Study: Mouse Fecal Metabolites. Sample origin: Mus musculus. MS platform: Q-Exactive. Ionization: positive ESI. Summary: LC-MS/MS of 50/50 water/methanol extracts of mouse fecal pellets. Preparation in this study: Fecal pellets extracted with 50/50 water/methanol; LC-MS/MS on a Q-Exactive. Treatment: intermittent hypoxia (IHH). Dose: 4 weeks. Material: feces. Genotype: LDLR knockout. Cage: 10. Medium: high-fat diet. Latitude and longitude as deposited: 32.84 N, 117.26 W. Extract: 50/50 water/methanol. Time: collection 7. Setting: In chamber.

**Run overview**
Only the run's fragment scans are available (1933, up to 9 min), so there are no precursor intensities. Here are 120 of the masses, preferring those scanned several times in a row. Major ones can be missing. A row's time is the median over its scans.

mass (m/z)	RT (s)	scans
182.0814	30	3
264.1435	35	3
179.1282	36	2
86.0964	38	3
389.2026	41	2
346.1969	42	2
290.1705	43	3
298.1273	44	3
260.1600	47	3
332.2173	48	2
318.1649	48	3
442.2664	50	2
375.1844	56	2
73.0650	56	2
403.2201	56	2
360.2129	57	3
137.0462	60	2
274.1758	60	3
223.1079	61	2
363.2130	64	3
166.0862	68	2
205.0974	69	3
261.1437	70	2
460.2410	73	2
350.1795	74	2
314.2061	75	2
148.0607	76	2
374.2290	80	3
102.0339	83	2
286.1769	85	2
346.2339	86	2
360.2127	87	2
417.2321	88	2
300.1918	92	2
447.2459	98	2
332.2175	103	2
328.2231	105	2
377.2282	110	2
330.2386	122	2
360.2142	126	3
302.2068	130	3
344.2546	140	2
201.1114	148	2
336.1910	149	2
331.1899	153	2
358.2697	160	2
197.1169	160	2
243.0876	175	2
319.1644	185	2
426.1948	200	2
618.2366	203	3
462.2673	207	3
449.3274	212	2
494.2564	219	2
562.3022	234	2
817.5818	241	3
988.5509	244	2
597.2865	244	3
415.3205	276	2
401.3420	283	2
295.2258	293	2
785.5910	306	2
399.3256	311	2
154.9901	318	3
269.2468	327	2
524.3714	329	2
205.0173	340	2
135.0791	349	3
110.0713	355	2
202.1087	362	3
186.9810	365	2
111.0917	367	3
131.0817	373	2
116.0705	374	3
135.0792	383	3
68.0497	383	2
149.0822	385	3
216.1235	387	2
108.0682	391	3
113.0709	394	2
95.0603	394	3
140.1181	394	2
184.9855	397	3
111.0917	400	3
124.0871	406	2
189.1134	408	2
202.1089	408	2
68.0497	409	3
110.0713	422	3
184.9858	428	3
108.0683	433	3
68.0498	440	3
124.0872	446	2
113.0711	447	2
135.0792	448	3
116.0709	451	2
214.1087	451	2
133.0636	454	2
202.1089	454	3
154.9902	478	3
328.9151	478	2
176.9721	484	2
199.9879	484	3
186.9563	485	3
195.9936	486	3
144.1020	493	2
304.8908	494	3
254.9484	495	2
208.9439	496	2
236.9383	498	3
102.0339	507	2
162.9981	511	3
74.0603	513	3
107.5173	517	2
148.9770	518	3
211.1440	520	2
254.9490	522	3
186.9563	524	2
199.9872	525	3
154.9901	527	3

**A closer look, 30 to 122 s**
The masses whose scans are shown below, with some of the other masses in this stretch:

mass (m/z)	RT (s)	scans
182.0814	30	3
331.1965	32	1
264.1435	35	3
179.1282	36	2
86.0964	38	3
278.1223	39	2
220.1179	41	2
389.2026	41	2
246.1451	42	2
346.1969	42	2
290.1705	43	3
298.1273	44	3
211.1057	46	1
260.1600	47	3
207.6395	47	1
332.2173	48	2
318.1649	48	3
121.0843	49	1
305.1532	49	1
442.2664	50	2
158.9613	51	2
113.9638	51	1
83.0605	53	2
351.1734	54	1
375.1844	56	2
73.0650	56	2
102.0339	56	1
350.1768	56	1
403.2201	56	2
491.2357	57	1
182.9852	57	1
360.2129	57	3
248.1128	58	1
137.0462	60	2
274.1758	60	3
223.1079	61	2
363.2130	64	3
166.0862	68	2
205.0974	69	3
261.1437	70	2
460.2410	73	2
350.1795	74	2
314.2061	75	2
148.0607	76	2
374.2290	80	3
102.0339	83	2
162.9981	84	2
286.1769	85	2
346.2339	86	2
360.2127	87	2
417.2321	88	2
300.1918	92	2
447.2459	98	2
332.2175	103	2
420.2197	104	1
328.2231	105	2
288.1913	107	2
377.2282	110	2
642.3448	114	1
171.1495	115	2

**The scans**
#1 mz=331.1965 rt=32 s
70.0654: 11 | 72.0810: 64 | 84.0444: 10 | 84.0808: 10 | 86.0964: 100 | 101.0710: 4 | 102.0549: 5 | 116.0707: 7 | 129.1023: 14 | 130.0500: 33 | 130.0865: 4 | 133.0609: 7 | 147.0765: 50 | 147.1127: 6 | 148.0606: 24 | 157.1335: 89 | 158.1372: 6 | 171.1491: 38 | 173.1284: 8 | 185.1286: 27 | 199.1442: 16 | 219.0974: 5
C14H27N4O5+; most likely C14H26N4O5 as [M+H]+. No structure assigned. A better scan would help confirm this. Estimated probability 0.85.
Assigned peaks: 219.0974 C8H15N2O5+; 199.1442 C10H19N2O2+; 185.1286 C9H17N2O2+; 173.1284 C8H17N2O2+; 171.1491 C9H19N2O+; 157.1335 C8H17N2O+; 148.0606 C5H10NO4+; 147.1127 C6H15N2O2+; 147.0765 C5H11N2O3+; 133.0609 C4H9N2O3+; 130.0865 C6H12NO2+; 130.0500 C5H8NO3+; 129.1023 C6H13N2O+; 116.0707 C5H10NO2+; 102.0549 C4H8NO2+; 101.0710 C4H9N2O+; 86.0964 C5H12N+; 84.0808 C5H10N+; 84.0444 C4H6NO+; 72.0810 C4H10N+; 70.0654 C4H8N+
Structure candidates for C14H26N4O5 [M+H]+, most likely first: 6% Ala-Gln-Ile, CCC(C)C(NC(=O)C(CCC(N)=O)NC(=O)C(C)N)C(=O)O; 4% Ala-Gln-Leu, CC(C)CC(NC(=O)C(CCC(N)=O)NC(=O)C(C)N)C(=O)O; 90% not listed

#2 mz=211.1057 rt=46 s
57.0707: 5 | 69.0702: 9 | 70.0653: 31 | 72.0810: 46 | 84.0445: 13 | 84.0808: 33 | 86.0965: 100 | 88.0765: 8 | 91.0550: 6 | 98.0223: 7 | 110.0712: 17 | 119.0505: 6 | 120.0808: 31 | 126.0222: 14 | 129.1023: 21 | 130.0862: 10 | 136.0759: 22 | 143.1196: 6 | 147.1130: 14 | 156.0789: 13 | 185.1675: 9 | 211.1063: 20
C8H16N2NaO3+; most likely C8H16N2O3 as [M+Na]+. No structure assigned. Another ion of the same compound would help confirm this. Estimated probability 0.92.
Assigned peaks: 211.1063 C8H16N2NaO3+ precursor; 147.1130 C6H15N2O2+ loss of C2HNaO; 136.0759 C8H10NO+; 130.0862 C6H12NO2+ loss of C2H4NNaO; 129.1023 C6H13N2O+ loss of C2H3NaO2; 120.0808 C8H10N+; 119.0505 C8H7O+; 91.0550 C7H7+; 88.0765 C4H10NO+; 86.0965 C5H12N+; 84.0808 C5H10N+; 84.0445 C4H6NO+; 72.0810 C4H10N+; 70.0653 C4H8N+; 69.0702 C5H9+; 57.0707 C4H9+

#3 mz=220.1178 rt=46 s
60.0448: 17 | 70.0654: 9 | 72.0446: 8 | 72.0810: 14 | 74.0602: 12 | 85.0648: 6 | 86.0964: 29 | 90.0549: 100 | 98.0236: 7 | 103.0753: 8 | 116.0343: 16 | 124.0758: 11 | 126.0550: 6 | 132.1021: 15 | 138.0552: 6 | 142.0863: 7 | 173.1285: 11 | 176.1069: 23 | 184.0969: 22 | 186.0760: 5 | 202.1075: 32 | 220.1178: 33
Formula C9H17NO5, ion [M+H]+. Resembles pantothenic acid (CC(C)(CO)C(O)C(=O)NCCC(=O)O) but not peak for peak; possibly an isomer.
Assigned peaks: 220.1178 C9H18NO5+ precursor; 202.1075 C9H16NO4+ loss of H2O; 184.0969 C9H14NO3+ loss of 2 H2O; 142.0863 C7H12NO2+ loss of C2H6O3; 124.0758 C7H10NO+; 116.0343 C4H6NO3+; 103.0753 C5H11O2+; 98.0236 C4H4NO2+; 90.0549 C3H8NO2+; 86.0964 C5H12N+; 85.0648 C5H9O+; 72.0446 C3H6NO+

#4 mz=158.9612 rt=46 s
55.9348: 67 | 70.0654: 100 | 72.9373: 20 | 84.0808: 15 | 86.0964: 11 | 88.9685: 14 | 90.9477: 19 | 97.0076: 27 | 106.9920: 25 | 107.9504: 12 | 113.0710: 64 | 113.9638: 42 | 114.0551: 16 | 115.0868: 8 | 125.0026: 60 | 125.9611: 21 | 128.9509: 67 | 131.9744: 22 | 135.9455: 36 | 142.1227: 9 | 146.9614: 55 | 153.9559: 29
Likely iron adduct ion: FeC3H5NO3+. Estimated probability 0.97.

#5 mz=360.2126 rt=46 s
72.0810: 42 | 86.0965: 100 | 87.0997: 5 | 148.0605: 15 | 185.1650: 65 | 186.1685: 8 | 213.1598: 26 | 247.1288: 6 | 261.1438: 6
[M+H]+ of C16H29N3O6; a weak lead is Leu-Val-Glu, CC(C)CC(N)C(=O)NC(C(=O)NC(CCC(=O)O)C(=O)O)C(C)C or something close to it. Estimated probability 0.51.
Assigned peaks: 261.1438 C11H21N2O5+ loss of C5H9NO; 247.1288 C10H19N2O5+; 213.1598 C11H21N2O2+; 185.1650 C10H21N2O+; 148.0605 C5H10NO4+; 86.0965 C5H12N+; 72.0810 C4H10N+
Structure candidates for C16H29N3O6 [M+H]+, most likely first: 8% Leu-Val-Glu, CC(C)CC(N)C(=O)NC(C(=O)NC(CCC(=O)O)C(=O)O)C(C)C; 6% Val-Leu-Glu, CC(C)CC(NC(=O)C(N)C(C)C)C(=O)NC(CCC(=O)O)C(=O)O; 86% not listed

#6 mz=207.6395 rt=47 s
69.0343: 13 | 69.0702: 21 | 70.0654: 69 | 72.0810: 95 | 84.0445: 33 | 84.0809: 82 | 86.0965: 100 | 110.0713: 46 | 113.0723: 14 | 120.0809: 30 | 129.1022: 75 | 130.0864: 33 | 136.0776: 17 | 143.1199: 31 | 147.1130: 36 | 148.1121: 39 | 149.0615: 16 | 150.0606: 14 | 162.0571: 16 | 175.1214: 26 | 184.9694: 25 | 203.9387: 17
Unassigned.

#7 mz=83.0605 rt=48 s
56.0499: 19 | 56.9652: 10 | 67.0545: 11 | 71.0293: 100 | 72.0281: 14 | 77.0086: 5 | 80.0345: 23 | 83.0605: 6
Ion formula C4H7N2+; adduct and structure open. Possibly formed in the source. Some main peaks are unassigned, so the spectrum may be mixed.

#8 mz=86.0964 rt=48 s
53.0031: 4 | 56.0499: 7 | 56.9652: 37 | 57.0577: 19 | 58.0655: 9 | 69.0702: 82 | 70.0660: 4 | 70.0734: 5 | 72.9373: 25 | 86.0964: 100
C5H12N+; most likely C5H11N as [M+H]+. No structure assigned. Estimated probability 0.75.
Assigned peaks: 86.0964 C5H12N+ precursor; 70.0660 C4H8N+ loss of CH4; 69.0702 C5H9+ loss of NH3; 58.0655 C3H8N+ loss of C2H4; 56.0499 C3H6N+ loss of C2H6
Structure candidates for C5H11N [M+H]+, most likely first: 8% Piperidine, C1CCNCC1; 7% pentan-2-imine, CCCC(C)=N; 85% not listed

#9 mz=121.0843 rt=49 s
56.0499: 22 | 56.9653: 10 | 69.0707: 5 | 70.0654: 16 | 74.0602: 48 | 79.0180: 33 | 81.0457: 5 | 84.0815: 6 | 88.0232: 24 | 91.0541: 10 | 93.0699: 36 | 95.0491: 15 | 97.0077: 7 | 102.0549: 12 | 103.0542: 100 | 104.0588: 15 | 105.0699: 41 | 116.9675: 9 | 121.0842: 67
Best ion formula, uncertain: C8H10N+. The selected precursor is its M+1 isotope peak.

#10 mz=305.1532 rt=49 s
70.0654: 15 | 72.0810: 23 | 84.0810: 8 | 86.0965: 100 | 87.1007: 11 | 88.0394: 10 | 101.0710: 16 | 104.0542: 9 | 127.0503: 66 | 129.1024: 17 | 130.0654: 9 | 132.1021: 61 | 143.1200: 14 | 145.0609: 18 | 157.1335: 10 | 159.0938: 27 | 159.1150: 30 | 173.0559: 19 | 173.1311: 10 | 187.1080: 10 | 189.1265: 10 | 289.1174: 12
Precursor loses C6H10O4 to 159.0938. Fragments with one fitting formula: 130.0654 C9H8N+, 101.0710 C4H9N2O+, 88.0394 C3H6NO2+, 86.0965 C5H12N+, 84.0810 C5H10N+, 72.0810 C4H10N+, 70.0654 C4H8N+. Possible markers: 86.0965 (leucine or isoleucine immonium).

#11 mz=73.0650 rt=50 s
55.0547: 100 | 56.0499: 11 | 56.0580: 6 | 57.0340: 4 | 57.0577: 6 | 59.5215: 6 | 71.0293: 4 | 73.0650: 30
C4H9O+; most likely C4H8O as [M+H]+. No structure assigned. Estimated probability 0.99.
Assigned peaks: 73.0650 C4H9O+ precursor; 57.0340 C3H5O+ loss of CH4; 55.0547 C4H7+ loss of H2O
Structure candidates for C4H8O [M+H]+, most likely first: 39% 2-methylpropanal, CC(C)C=O; 11% Butanone, CCC(C)=O; 50% not listed

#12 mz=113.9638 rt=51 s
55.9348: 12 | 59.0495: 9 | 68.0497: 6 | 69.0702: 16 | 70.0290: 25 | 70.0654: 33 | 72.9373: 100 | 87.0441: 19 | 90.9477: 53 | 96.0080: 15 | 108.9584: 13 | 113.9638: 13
Likely iron adduct ion: FeC2H4NO+. Estimated probability 0.97.

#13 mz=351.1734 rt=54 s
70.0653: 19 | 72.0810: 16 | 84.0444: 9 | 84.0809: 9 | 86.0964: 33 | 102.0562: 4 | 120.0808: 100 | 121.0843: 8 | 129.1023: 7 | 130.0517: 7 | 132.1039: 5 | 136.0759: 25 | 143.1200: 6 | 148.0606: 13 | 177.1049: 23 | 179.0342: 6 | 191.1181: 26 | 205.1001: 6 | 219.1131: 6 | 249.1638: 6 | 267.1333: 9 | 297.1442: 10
C14H27N2O8+; most likely C14H26N2O8 as [M+H]+. No structure assigned. A better scan would help confirm this. Estimated probability 0.84.
Assigned peaks: 297.1442 C14H21N2O5+ loss of 3 H2O; 267.1333 C13H19N2O4+; 219.1131 C12H15N2O2+; 191.1181 C11H15N2O+; 179.0342 C9H7O4+; 148.0606 C5H10NO4+; 136.0759 C8H10NO+; 129.1023 C6H13N2O+; 120.0808 C8H10N+; 102.0562 C4H8NO2+; 86.0964 C5H12N+; 84.0809 C5H10N+; 84.0444 C4H6NO+; 72.0810 C4H10N+; 70.0653 C4H8N+

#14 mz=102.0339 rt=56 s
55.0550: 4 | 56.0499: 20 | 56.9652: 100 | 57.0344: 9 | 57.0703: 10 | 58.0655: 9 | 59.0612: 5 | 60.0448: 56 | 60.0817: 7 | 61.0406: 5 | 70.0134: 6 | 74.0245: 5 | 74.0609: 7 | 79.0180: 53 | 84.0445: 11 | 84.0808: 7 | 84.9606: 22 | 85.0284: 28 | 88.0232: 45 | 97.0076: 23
Fragments with one fitting formula: 57.0344 C3H5O+.

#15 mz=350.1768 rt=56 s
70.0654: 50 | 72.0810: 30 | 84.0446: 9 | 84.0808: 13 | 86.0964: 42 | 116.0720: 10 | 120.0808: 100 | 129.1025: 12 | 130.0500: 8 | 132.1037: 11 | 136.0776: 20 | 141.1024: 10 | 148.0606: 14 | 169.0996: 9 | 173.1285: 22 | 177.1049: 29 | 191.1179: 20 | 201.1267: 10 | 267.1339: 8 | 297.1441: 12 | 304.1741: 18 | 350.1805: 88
Fragments with one fitting formula: 130.0500 C5H8NO3+, 120.0808 C8H10N+, 116.0720 C5H10NO2+, 86.0964 C5H12N+, 84.0808 C5H10N+, 84.0446 C4H6NO+, 72.0810 C4H10N+, 70.0654 C4H8N+. Possible markers: 120.0808 (phenylalanine immonium), 86.0964 (leucine or isoleucine immonium), 70.0654 (proline immonium).

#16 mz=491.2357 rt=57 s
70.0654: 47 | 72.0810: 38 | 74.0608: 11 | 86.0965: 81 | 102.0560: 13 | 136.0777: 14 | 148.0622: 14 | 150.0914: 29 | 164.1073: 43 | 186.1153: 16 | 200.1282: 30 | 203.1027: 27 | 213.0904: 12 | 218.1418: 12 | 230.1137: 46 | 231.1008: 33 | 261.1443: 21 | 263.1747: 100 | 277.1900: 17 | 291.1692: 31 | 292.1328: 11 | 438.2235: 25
Best ion formula, uncertain: C20H35N4O10+. Estimated probability 0.70.
Assigned peaks: 291.1692 C16H23N2O3+; 277.1900 C16H25N2O2+; 263.1747 C15H23N2O2+; 261.1443 C11H21N2O5+; 231.1008 C14H15O3+; 230.1137 C9H16N3O4+; 213.0904 C14H13O2+; 203.1027 C8H15N2O4+; 200.1282 C10H18NO3+; 164.1073 C10H14NO+; 150.0914 C9H12NO+; 102.0560 C4H8NO2+; 86.0965 C5H12N+; 74.0608 C3H8NO+; 72.0810 C4H10N+; 70.0654 C4H8N+

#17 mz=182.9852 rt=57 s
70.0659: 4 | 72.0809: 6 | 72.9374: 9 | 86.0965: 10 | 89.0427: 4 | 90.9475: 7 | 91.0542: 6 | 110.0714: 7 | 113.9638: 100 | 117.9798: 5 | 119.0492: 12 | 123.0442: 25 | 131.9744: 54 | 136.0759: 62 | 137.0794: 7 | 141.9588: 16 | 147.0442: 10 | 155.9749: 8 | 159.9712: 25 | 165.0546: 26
Likely iron adduct ion: FeC5H7N2O2+. Estimated probability 0.95.

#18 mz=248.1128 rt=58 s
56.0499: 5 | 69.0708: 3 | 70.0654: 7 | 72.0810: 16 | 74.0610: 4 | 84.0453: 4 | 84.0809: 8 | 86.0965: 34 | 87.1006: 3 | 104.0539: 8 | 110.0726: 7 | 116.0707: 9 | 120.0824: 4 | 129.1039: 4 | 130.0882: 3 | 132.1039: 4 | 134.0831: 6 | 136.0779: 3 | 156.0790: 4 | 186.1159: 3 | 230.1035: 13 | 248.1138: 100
C11H14N5O2+; most likely C11H13N5O2 as [M+H]+. No structure assigned. Estimated probability 0.73.
Assigned peaks: 248.1138 C11H14N5O2+ precursor; 230.1035 C11H12N5O+ loss of H2O; 116.0707 C5H10NO2+; 84.0809 C5H10N+; 84.0453 C4H6NO+; 74.0610 C3H8NO+; 72.0810 C4H10N+; 70.0654 C4H8N+; 69.0708 C5H9+; 56.0499 C3H6N+

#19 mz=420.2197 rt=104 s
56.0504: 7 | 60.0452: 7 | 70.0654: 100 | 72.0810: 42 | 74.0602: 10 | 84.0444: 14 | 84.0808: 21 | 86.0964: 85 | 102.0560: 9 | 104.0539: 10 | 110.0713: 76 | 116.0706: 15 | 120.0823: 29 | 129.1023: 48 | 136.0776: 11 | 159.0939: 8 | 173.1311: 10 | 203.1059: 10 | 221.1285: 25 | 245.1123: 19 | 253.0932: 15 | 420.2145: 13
Fragments with one fitting formula: 116.0706 C5H10NO2+, 102.0560 C4H8NO2+, 86.0964 C5H12N+, 84.0808 C5H10N+, 84.0444 C4H6NO+, 74.0602 C3H8NO+, 72.0810 C4H10N+, 70.0654 C4H8N+, 60.0452 C2H6NO+, 56.0504 C3H6N+. Possible markers: 86.0964 (leucine or isoleucine immonium), 84.0808 (lysine or pipecolate immonium), 70.0654 (proline immonium).

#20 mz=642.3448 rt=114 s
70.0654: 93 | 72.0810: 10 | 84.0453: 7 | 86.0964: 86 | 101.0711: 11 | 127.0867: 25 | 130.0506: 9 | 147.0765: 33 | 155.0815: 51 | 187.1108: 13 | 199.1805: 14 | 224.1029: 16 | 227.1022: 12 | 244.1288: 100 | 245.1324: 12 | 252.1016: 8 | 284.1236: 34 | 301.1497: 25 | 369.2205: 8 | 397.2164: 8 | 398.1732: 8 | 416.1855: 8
C28H48N7O10+; most likely C28H47N7O10 as [M+H]+. No structure assigned. Estimated probability 0.98.
Assigned peaks: 224.1029 C10H14N3O3+; 199.1805 C11H23N2O+; 187.1108 C13H15O+; 155.0815 C7H11N2O2+; 147.0765 C5H11N2O3+; 130.0506 C5H8NO3+; 127.0867 C6H11N2O+; 101.0711 C4H9N2O+; 86.0964 C5H12N+; 84.0453 C4H6NO+; 72.0810 C4H10N+; 70.0654 C4H8N+

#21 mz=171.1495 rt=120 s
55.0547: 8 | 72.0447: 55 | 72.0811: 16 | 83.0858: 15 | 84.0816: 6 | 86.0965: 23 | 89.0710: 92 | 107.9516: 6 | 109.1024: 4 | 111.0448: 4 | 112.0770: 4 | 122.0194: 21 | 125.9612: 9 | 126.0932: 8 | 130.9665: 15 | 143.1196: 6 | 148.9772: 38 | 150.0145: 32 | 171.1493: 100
[M+H]+ of C9H18N2O; best candidate, uncertain: 3-Cyclohexyl-1,1-dimethylurea, CN(C)C(=O)NC1CCCCC1. Estimated probability 0.61.
Assigned peaks: 171.1493 C9H19N2O+ precursor; 112.0770 C6H10NO+ loss of C3H9N; 109.1024 C8H13+ loss of CH6N2O; 89.0710 C3H9N2O+ loss of C6H10; 86.0965 C5H12N+ loss of C4H7NO; 84.0816 C5H10N+ loss of C4H9NO; 83.0858 C6H11+ loss of C3H8N2O; 72.0811 C4H10N+ loss of C5H9NO; 72.0447 C3H6NO+ loss of C6H13N; 55.0547 C4H7+
Structure candidates for C9H18N2O [M+H]+, most likely first: 61% 3-Cyclohexyl-1,1-dimethylurea, CN(C)C(=O)NC1CCCCC1; 39% not listed

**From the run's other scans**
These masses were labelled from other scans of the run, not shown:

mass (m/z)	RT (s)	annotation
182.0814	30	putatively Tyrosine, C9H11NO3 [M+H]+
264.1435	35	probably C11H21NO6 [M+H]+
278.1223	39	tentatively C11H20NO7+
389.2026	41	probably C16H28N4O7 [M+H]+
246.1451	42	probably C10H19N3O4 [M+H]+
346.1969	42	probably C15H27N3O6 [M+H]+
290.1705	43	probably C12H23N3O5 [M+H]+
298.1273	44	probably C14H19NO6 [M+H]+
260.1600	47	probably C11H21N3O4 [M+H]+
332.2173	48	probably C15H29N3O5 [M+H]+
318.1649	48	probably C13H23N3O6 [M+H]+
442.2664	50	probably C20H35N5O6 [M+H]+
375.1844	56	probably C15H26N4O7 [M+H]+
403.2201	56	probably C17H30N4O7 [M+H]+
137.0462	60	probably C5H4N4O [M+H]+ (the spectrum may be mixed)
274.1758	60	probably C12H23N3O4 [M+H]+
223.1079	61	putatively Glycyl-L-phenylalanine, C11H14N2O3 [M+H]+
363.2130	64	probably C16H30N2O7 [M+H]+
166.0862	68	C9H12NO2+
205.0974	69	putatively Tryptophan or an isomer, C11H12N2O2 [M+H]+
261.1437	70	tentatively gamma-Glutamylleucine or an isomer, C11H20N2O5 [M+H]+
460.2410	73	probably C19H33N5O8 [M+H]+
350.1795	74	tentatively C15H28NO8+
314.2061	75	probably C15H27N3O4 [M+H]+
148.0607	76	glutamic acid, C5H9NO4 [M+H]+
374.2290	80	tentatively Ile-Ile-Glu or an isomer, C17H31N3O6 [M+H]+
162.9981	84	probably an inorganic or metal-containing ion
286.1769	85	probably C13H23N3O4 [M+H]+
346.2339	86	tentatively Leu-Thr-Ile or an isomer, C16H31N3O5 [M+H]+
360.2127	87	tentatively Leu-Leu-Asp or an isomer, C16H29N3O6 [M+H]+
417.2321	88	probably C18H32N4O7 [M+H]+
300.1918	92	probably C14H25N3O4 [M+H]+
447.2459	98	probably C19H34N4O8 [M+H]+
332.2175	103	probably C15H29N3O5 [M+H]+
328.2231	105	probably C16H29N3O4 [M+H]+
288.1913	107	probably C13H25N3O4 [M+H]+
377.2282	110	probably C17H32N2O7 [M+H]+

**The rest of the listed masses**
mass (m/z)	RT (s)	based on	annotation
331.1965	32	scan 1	probably C14H26N4O5 [M+H]+
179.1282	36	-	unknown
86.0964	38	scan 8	probably C5H11N [M+H]+
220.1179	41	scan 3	tentatively pantothenic acid or an isomer, C9H17NO5 [M+H]+
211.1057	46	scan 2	probably C8H16N2O3 [M+Na]+
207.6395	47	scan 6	unknown
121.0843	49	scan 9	perhaps an isotope peak of C8H10N+
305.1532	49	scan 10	unknown
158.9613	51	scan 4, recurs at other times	probably an iron adduct ion (perhaps background, or a peak's tail)
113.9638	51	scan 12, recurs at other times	probably an iron adduct ion (perhaps background, or a peak's tail)
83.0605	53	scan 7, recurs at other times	probably C4H7N2+ (the spectrum may be mixed) (perhaps background, or a peak's tail)
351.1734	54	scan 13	probably C14H26N2O8 [M+H]+
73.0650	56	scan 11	probably C4H8O [M+H]+
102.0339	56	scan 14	unknown
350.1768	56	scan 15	unknown
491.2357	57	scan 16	tentatively C20H35N4O10+
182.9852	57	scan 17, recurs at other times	probably an iron adduct ion (perhaps background, or a peak's tail)
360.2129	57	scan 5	tentatively Leu-Val-Glu or an isomer, C16H29N3O6 [M+H]+
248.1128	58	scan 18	probably C11H13N5O2 [M+H]+
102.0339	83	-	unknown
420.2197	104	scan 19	unknown
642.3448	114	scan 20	probably C28H47N7O10 [M+H]+
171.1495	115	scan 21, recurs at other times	tentatively 3-Cyclohexyl-1,1-dimethylurea, C9H18N2O [M+H]+ (perhaps background, or a peak's tail)